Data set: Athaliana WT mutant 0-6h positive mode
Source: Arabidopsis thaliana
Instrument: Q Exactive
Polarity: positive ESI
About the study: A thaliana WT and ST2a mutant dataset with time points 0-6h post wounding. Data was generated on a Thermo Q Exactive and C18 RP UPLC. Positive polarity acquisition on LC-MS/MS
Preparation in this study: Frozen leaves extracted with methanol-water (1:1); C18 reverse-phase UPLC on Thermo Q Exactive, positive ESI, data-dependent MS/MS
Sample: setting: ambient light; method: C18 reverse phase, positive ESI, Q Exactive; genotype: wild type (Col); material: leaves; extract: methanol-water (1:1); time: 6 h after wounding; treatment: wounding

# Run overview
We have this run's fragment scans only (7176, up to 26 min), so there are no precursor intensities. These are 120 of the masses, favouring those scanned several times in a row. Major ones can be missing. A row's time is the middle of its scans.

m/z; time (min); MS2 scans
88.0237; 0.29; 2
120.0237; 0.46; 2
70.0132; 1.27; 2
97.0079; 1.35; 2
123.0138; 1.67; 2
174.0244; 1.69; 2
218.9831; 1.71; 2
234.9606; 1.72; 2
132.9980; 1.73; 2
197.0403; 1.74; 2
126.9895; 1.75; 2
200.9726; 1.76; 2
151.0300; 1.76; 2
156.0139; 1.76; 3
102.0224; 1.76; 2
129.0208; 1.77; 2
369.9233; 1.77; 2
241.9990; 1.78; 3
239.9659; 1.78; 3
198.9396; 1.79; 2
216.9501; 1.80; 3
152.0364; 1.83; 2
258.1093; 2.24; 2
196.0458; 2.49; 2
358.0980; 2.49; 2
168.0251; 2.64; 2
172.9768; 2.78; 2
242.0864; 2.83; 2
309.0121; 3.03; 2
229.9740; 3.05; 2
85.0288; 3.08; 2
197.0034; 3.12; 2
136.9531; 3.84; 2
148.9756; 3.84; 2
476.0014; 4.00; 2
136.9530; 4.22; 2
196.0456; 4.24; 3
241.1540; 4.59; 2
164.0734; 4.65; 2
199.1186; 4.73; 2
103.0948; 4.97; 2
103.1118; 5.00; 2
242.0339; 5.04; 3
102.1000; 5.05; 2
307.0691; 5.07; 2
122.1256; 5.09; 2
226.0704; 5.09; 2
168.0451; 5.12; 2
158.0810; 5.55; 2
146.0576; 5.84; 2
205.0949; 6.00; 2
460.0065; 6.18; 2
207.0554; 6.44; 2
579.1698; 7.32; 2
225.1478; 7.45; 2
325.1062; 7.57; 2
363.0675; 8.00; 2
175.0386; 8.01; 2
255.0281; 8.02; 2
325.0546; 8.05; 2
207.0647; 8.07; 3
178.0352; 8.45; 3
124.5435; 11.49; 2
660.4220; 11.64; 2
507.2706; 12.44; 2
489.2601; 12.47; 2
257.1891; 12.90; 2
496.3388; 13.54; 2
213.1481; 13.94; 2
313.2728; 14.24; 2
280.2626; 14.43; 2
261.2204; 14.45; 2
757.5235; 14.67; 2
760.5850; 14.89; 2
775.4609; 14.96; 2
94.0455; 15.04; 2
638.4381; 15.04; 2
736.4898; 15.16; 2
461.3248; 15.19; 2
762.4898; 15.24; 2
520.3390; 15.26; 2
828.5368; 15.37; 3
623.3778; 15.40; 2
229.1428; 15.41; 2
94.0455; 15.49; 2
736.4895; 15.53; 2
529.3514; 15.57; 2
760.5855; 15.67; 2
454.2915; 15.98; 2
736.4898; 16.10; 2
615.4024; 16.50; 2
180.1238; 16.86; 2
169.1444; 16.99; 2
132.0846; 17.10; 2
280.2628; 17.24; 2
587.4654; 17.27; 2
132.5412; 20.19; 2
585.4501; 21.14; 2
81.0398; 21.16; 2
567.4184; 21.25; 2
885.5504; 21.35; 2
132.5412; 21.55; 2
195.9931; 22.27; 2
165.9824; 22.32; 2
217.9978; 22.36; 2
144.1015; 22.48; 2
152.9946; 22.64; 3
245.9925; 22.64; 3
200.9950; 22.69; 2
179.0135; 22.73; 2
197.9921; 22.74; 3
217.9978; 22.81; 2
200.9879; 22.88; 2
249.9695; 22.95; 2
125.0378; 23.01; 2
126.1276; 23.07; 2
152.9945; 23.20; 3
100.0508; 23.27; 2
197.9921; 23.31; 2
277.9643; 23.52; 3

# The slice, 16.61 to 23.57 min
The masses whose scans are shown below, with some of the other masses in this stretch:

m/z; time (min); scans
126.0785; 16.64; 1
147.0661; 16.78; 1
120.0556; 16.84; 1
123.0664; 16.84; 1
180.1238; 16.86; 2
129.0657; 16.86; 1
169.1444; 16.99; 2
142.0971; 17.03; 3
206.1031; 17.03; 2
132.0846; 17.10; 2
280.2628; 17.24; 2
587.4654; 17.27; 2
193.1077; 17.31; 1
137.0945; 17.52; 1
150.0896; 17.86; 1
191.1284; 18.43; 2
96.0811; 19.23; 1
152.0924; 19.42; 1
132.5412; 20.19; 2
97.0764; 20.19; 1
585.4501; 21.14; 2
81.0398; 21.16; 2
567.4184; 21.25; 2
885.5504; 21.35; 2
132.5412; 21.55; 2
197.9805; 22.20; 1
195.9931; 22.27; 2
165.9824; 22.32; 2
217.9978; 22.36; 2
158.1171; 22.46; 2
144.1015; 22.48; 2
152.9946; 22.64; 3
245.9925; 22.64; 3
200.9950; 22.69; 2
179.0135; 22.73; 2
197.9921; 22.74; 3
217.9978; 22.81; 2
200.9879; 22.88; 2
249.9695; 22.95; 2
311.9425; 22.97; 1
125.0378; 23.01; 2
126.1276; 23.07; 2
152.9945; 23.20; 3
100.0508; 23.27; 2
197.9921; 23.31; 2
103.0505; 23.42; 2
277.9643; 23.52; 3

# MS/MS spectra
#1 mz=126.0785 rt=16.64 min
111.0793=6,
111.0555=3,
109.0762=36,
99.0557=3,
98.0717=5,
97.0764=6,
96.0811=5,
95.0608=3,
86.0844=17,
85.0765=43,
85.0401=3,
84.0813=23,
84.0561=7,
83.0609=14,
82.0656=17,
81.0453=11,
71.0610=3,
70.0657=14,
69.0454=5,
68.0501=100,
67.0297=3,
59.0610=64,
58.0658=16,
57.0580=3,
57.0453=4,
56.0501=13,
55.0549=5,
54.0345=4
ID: By mass alone: 109.0762 C6H9N2+, 97.0764 C5H9N2+, 96.0811 C6H10N+, 85.0765 C4H9N2+, 84.0813 C5H10N+, 84.0561 C3H6N3+, 83.0609 C4H7N2+, 82.0656 C5H8N+, 81.0453 C4H5N2+, 70.0657 C4H8N+, 69.0454 C3H5N2+, 68.0501 C4H6N+, 59.0610 C2H7N2+, 58.0658 C3H8N+, 56.0501 C3H6N+.

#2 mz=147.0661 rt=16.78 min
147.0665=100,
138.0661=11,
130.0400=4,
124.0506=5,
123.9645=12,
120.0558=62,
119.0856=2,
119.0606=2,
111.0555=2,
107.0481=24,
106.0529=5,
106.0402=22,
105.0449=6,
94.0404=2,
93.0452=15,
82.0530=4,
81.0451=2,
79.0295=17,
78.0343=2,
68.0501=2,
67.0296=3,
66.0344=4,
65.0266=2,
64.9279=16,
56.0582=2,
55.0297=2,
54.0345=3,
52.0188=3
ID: Composition C7H7N4+; not identified further.
Annotated peaks:
  147.0665 = precursor
  130.0400 = C7H4N3+
  120.0558 = C6H6N3+
  107.0481 = C5H5N3+•
  106.0402 = C5H4N3+
  105.0449 = C6H5N2+
  93.0452 = C5H5N2+
  81.0451 = C4H5N2+
  79.0295 = C4H3N2+
  67.0296 = C3H3N2+
  66.0344 = C4H4N+
  54.0345 = C3H4N+
  52.0188 = C3H2N+

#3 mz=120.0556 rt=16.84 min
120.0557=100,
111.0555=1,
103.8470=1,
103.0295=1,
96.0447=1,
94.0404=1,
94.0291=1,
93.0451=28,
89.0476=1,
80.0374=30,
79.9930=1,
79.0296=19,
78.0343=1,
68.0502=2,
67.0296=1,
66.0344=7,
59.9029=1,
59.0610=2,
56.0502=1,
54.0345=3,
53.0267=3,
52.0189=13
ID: Composition C6H6N3+; not identified further.
Annotated peaks:
  120.0557 = precursor
  93.0451 = C5H5N2+
  80.0374 = C4H4N2+•
  79.0296 = C4H3N2+
  67.0296 = C3H3N2+
  66.0344 = C4H4N+
  54.0345 = C3H4N+
  52.0189 = C3H2N+

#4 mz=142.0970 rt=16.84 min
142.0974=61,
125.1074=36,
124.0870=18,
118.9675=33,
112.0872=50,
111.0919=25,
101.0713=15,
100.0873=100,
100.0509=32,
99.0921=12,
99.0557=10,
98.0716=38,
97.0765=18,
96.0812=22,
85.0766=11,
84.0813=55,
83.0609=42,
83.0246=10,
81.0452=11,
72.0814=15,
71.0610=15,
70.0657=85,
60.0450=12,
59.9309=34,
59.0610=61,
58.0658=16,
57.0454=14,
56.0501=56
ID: Composition C6H12N3O+; not identified further.
Annotated peaks:
  142.0974 = precursor
  124.0870 = C6H10N3+
  112.0872 = C5H10N3+
  101.0713 = C4H9N2O+
  100.0873 = C4H10N3+
  100.0509 = C3H6N3O+
  99.0921 = C5H11N2+
  99.0557 = C4H7N2O+
  98.0716 = C4H8N3+
  97.0765 = C5H9N2+
  85.0766 = C4H9N2+
  84.0813 = C5H10N+
  83.0609 = C4H7N2+
  83.0246 = C3H3N2O+
  81.0452 = C4H5N2+
  72.0814 = C4H10N+
  71.0610 = C3H7N2+
  70.0657 = C4H8N+
  60.0450 = C2H6NO+
  59.0610 = C2H7N2+
  58.0658 = C3H8N+
  57.0454 = C2H5N2+
  56.0501 = C3H6N+

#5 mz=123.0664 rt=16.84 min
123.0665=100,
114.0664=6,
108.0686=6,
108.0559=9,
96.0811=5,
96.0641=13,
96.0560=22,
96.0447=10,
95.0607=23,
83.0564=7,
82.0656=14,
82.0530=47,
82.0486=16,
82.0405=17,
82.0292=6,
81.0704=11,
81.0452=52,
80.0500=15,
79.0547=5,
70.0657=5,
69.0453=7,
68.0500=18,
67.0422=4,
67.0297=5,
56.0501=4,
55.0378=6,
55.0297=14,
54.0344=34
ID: Composition C5H7N4+; not identified further. May be an in-source fragment.
Annotated peaks:
  123.0665 = precursor
  96.0560 = C4H6N3+
  82.0405 = C3H4N3+
  81.0452 = C4H5N2+
  69.0453 = C3H5N2+
  68.0500 = C4H6N+
  67.0297 = C3H3N2+
  56.0501 = C3H6N+
  55.0297 = C2H3N2+
  54.0344 = C3H4N+

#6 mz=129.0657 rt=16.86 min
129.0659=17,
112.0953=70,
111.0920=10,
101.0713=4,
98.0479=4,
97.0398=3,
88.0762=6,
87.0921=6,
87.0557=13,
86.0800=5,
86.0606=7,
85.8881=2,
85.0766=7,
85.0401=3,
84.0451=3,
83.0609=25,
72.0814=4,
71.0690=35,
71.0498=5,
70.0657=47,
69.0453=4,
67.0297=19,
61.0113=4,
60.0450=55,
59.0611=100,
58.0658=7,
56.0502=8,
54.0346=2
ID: Composition C5H9N2O2+; not identified further.
Annotated peaks:
  129.0659 = precursor
  87.0557 = C3H7N2O+
  86.0606 = C4H8NO+
  85.0766 = C4H9N2+
  83.0609 = C4H7N2+
  71.0498 = C4H7O+
  70.0657 = C4H8N+
  69.0453 = C3H5N2+
  67.0297 = C3H3N2+
  60.0450 = C2H6NO+
  59.0611 = C2H7N2+
  58.0658 = C3H8N+
  56.0502 = C3H6N+

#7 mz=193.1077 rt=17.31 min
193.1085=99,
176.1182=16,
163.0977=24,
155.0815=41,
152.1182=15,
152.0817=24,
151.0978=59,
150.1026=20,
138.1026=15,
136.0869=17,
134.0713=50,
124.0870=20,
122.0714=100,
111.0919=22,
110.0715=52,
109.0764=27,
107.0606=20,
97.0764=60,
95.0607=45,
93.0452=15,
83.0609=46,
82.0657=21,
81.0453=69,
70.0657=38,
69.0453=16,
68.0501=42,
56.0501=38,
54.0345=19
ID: Best ion formula, uncertain: C9H13N4O+. Another ion of the same compound would help confirm this.
Annotated peaks:
  193.1085 = precursor
  163.0977 = C8H11N4+
  152.0817 = C7H10N3O+
  151.0978 = C7H11N4+
  150.1026 = C8H12N3+
  138.1026 = C7H12N3+
  136.0869 = C7H10N3+
  134.0713 = C7H8N3+
  124.0870 = C6H10N3+
  122.0714 = C6H8N3+
  111.0919 = C6H11N2+
  110.0715 = C5H8N3+
  109.0764 = C6H9N2+
  107.0606 = C6H7N2+
  97.0764 = C5H9N2+
  95.0607 = C5H7N2+
  93.0452 = C5H5N2+
  83.0609 = C4H7N2+
  82.0657 = C5H8N+
  81.0453 = C4H5N2+
  70.0657 = C4H8N+
  69.0453 = C3H5N2+
  68.0501 = C4H6N+
  56.0501 = C3H6N+
  54.0345 = C3H4N+

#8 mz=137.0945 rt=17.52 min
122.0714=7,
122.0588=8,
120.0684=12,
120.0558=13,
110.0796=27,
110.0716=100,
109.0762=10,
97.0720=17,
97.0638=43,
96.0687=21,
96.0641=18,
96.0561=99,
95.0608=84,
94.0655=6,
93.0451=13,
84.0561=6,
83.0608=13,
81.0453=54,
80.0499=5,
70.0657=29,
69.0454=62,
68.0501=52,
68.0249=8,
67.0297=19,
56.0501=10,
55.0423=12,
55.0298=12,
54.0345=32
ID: Losses from the precursor: NH3 to 120.0684. By mass alone: 122.0714 C6H8N3+, 110.0716 C5H8N3+, 109.0762 C6H9N2+, 96.0561 C4H6N3+, 95.0608 C5H7N2+, 94.0655 C6H8N+, 93.0451 C5H5N2+, 84.0561 C3H6N3+, 83.0608 C4H7N2+, 81.0453 C4H5N2+, 80.0499 C5H6N+, 70.0657 C4H8N+, 69.0454 C3H5N2+, 68.0501 C4H6N+, 68.0249 C2H2N3+, 67.0297 C3H3N2+.

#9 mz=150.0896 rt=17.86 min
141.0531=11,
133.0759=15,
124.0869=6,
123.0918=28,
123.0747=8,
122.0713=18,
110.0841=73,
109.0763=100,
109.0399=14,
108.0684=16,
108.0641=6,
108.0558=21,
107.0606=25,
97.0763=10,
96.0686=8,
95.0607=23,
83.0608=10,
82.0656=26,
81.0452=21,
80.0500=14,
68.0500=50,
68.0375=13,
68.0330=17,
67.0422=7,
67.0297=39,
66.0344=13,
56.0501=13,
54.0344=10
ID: By mass alone: 122.0713 C6H8N3+, 109.0763 C6H9N2+, 108.0558 C5H6N3+, 107.0606 C6H7N2+, 97.0763 C5H9N2+, 95.0607 C5H7N2+, 83.0608 C4H7N2+, 82.0656 C5H8N+, 81.0452 C4H5N2+, 80.0500 C5H6N+, 68.0500 C4H6N+, 56.0501 C3H6N+, 54.0344 C3H4N+.

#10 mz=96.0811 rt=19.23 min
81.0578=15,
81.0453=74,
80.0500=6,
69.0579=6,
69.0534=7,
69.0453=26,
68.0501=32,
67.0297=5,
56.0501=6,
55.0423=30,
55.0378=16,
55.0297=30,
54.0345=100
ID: Losses from the precursor: C2H4 to 68.0501, C3H6 to 54.0345. By mass alone: 80.0500 C5H6N+, 68.0501 C4H6N+, 56.0501 C3H6N+, 54.0345 C3H4N+.

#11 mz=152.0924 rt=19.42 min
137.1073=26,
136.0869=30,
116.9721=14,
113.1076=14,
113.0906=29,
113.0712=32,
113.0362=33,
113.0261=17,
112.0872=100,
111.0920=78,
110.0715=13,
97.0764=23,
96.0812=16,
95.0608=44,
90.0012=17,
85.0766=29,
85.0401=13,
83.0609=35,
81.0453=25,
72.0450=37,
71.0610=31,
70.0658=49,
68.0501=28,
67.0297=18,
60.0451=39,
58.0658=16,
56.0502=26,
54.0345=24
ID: Best ion formula, uncertain: C6H10N5+. This spectrum alone may not be enough to confirm it.
Annotated peaks:
  112.0872 = C5H10N3+
  110.0715 = C5H8N3+
  97.0764 = C5H9N2+
  95.0608 = C5H7N2+
  85.0766 = C4H9N2+
  83.0609 = C4H7N2+
  81.0453 = C4H5N2+
  71.0610 = C3H7N2+
  70.0658 = C4H8N+
  68.0501 = C4H6N+
  67.0297 = C3H3N2+
  58.0658 = C3H8N+
  56.0502 = C3H6N+
  54.0345 = C3H4N+

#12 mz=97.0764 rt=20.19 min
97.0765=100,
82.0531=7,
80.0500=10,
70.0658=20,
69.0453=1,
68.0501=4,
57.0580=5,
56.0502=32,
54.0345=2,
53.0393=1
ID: Losses from the precursor: NH3 to 80.0500, HCN to 70.0658. By mass alone: 80.0500 C5H6N+, 70.0658 C4H8N+, 68.0501 C4H6N+, 56.0502 C3H6N+, 54.0345 C3H4N+.

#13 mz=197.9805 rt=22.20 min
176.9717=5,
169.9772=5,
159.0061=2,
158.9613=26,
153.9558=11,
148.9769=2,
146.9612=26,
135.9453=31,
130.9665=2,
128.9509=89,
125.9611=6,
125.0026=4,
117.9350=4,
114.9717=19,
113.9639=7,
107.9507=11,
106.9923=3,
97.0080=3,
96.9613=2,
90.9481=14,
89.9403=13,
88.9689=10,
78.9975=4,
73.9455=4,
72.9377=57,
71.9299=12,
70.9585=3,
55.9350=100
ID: Likely inorganic or metal-containing ion.

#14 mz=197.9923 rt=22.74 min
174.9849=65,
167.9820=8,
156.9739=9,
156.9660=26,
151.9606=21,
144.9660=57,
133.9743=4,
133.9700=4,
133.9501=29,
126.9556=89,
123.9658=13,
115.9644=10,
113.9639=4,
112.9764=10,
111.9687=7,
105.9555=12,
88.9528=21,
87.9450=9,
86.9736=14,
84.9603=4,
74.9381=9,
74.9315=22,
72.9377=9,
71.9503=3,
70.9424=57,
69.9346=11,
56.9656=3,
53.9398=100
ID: Likely inorganic or metal-containing ion.

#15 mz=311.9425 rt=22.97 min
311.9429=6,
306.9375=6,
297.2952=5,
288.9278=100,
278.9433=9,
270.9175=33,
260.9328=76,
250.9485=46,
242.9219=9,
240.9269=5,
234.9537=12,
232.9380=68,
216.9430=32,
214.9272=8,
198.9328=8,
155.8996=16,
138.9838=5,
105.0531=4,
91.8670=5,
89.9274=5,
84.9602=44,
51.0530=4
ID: Likely inorganic or metal-containing ion.

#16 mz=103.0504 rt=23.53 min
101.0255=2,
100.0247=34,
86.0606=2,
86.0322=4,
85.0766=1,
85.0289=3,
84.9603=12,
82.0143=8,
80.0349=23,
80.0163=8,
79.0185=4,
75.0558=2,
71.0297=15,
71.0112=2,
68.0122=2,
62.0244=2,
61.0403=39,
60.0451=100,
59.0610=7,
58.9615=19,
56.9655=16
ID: Best ion formula, uncertain: C3H7N2O2+. This spectrum alone may not be enough to confirm it.
Chance of each structure for C3H6N2O2 [M+H]+:
  Cycloserine, NC1CONC1=O, p=19%
  3-Amino-2-oxazolidone, NN1CCOC1=O, p=3%
  not listed, p=78%
Annotated peaks:
  60.0451 = C2H6NO+
  59.0610 = C2H7N2+

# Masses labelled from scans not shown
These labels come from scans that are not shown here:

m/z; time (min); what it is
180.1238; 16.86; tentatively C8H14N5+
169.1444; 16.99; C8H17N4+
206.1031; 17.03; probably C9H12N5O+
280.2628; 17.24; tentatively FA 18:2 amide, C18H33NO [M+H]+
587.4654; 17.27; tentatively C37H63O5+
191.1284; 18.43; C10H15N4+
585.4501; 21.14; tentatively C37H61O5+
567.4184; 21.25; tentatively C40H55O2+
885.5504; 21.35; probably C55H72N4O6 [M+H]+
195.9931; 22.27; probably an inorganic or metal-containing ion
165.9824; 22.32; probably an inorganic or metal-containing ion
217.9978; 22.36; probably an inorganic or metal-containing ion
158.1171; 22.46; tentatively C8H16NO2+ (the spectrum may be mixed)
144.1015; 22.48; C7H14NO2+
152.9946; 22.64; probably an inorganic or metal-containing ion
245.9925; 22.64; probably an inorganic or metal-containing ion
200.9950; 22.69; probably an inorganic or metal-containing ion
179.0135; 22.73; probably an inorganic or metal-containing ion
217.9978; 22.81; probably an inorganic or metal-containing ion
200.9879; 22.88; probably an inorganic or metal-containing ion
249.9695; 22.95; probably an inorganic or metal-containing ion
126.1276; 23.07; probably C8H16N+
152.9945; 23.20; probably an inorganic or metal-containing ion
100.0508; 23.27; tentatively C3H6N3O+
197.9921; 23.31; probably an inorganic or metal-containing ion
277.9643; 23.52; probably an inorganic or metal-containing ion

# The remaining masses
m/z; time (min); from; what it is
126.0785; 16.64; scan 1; unknown
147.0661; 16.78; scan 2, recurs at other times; C7H7N4+ (perhaps background, or a peak's tail)
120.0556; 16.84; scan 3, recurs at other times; C6H6N3+ (perhaps background, or a peak's tail)
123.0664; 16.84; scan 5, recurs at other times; probably C5H7N4+ (perhaps background, or a peak's tail)
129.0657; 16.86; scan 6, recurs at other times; C5H9N2O2+ (perhaps background, or a peak's tail)
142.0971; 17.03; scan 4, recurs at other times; C6H12N3O+ (perhaps background, or a peak's tail)
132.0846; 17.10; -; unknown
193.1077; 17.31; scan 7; tentatively C9H13N4O+
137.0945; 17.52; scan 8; unknown
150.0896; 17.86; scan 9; unknown
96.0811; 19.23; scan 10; unknown
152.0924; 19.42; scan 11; tentatively C6H10N5+
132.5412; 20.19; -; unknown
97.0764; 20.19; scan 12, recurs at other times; unknown (perhaps background, or a peak's tail)
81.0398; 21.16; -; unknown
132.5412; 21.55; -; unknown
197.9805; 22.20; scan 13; probably an inorganic or metal-containing ion
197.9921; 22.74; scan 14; probably an inorganic or metal-containing ion
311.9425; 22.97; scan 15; probably an inorganic or metal-containing ion
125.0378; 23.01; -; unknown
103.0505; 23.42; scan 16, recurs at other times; tentatively C3H7N2O2+ (perhaps background, or a peak's tail)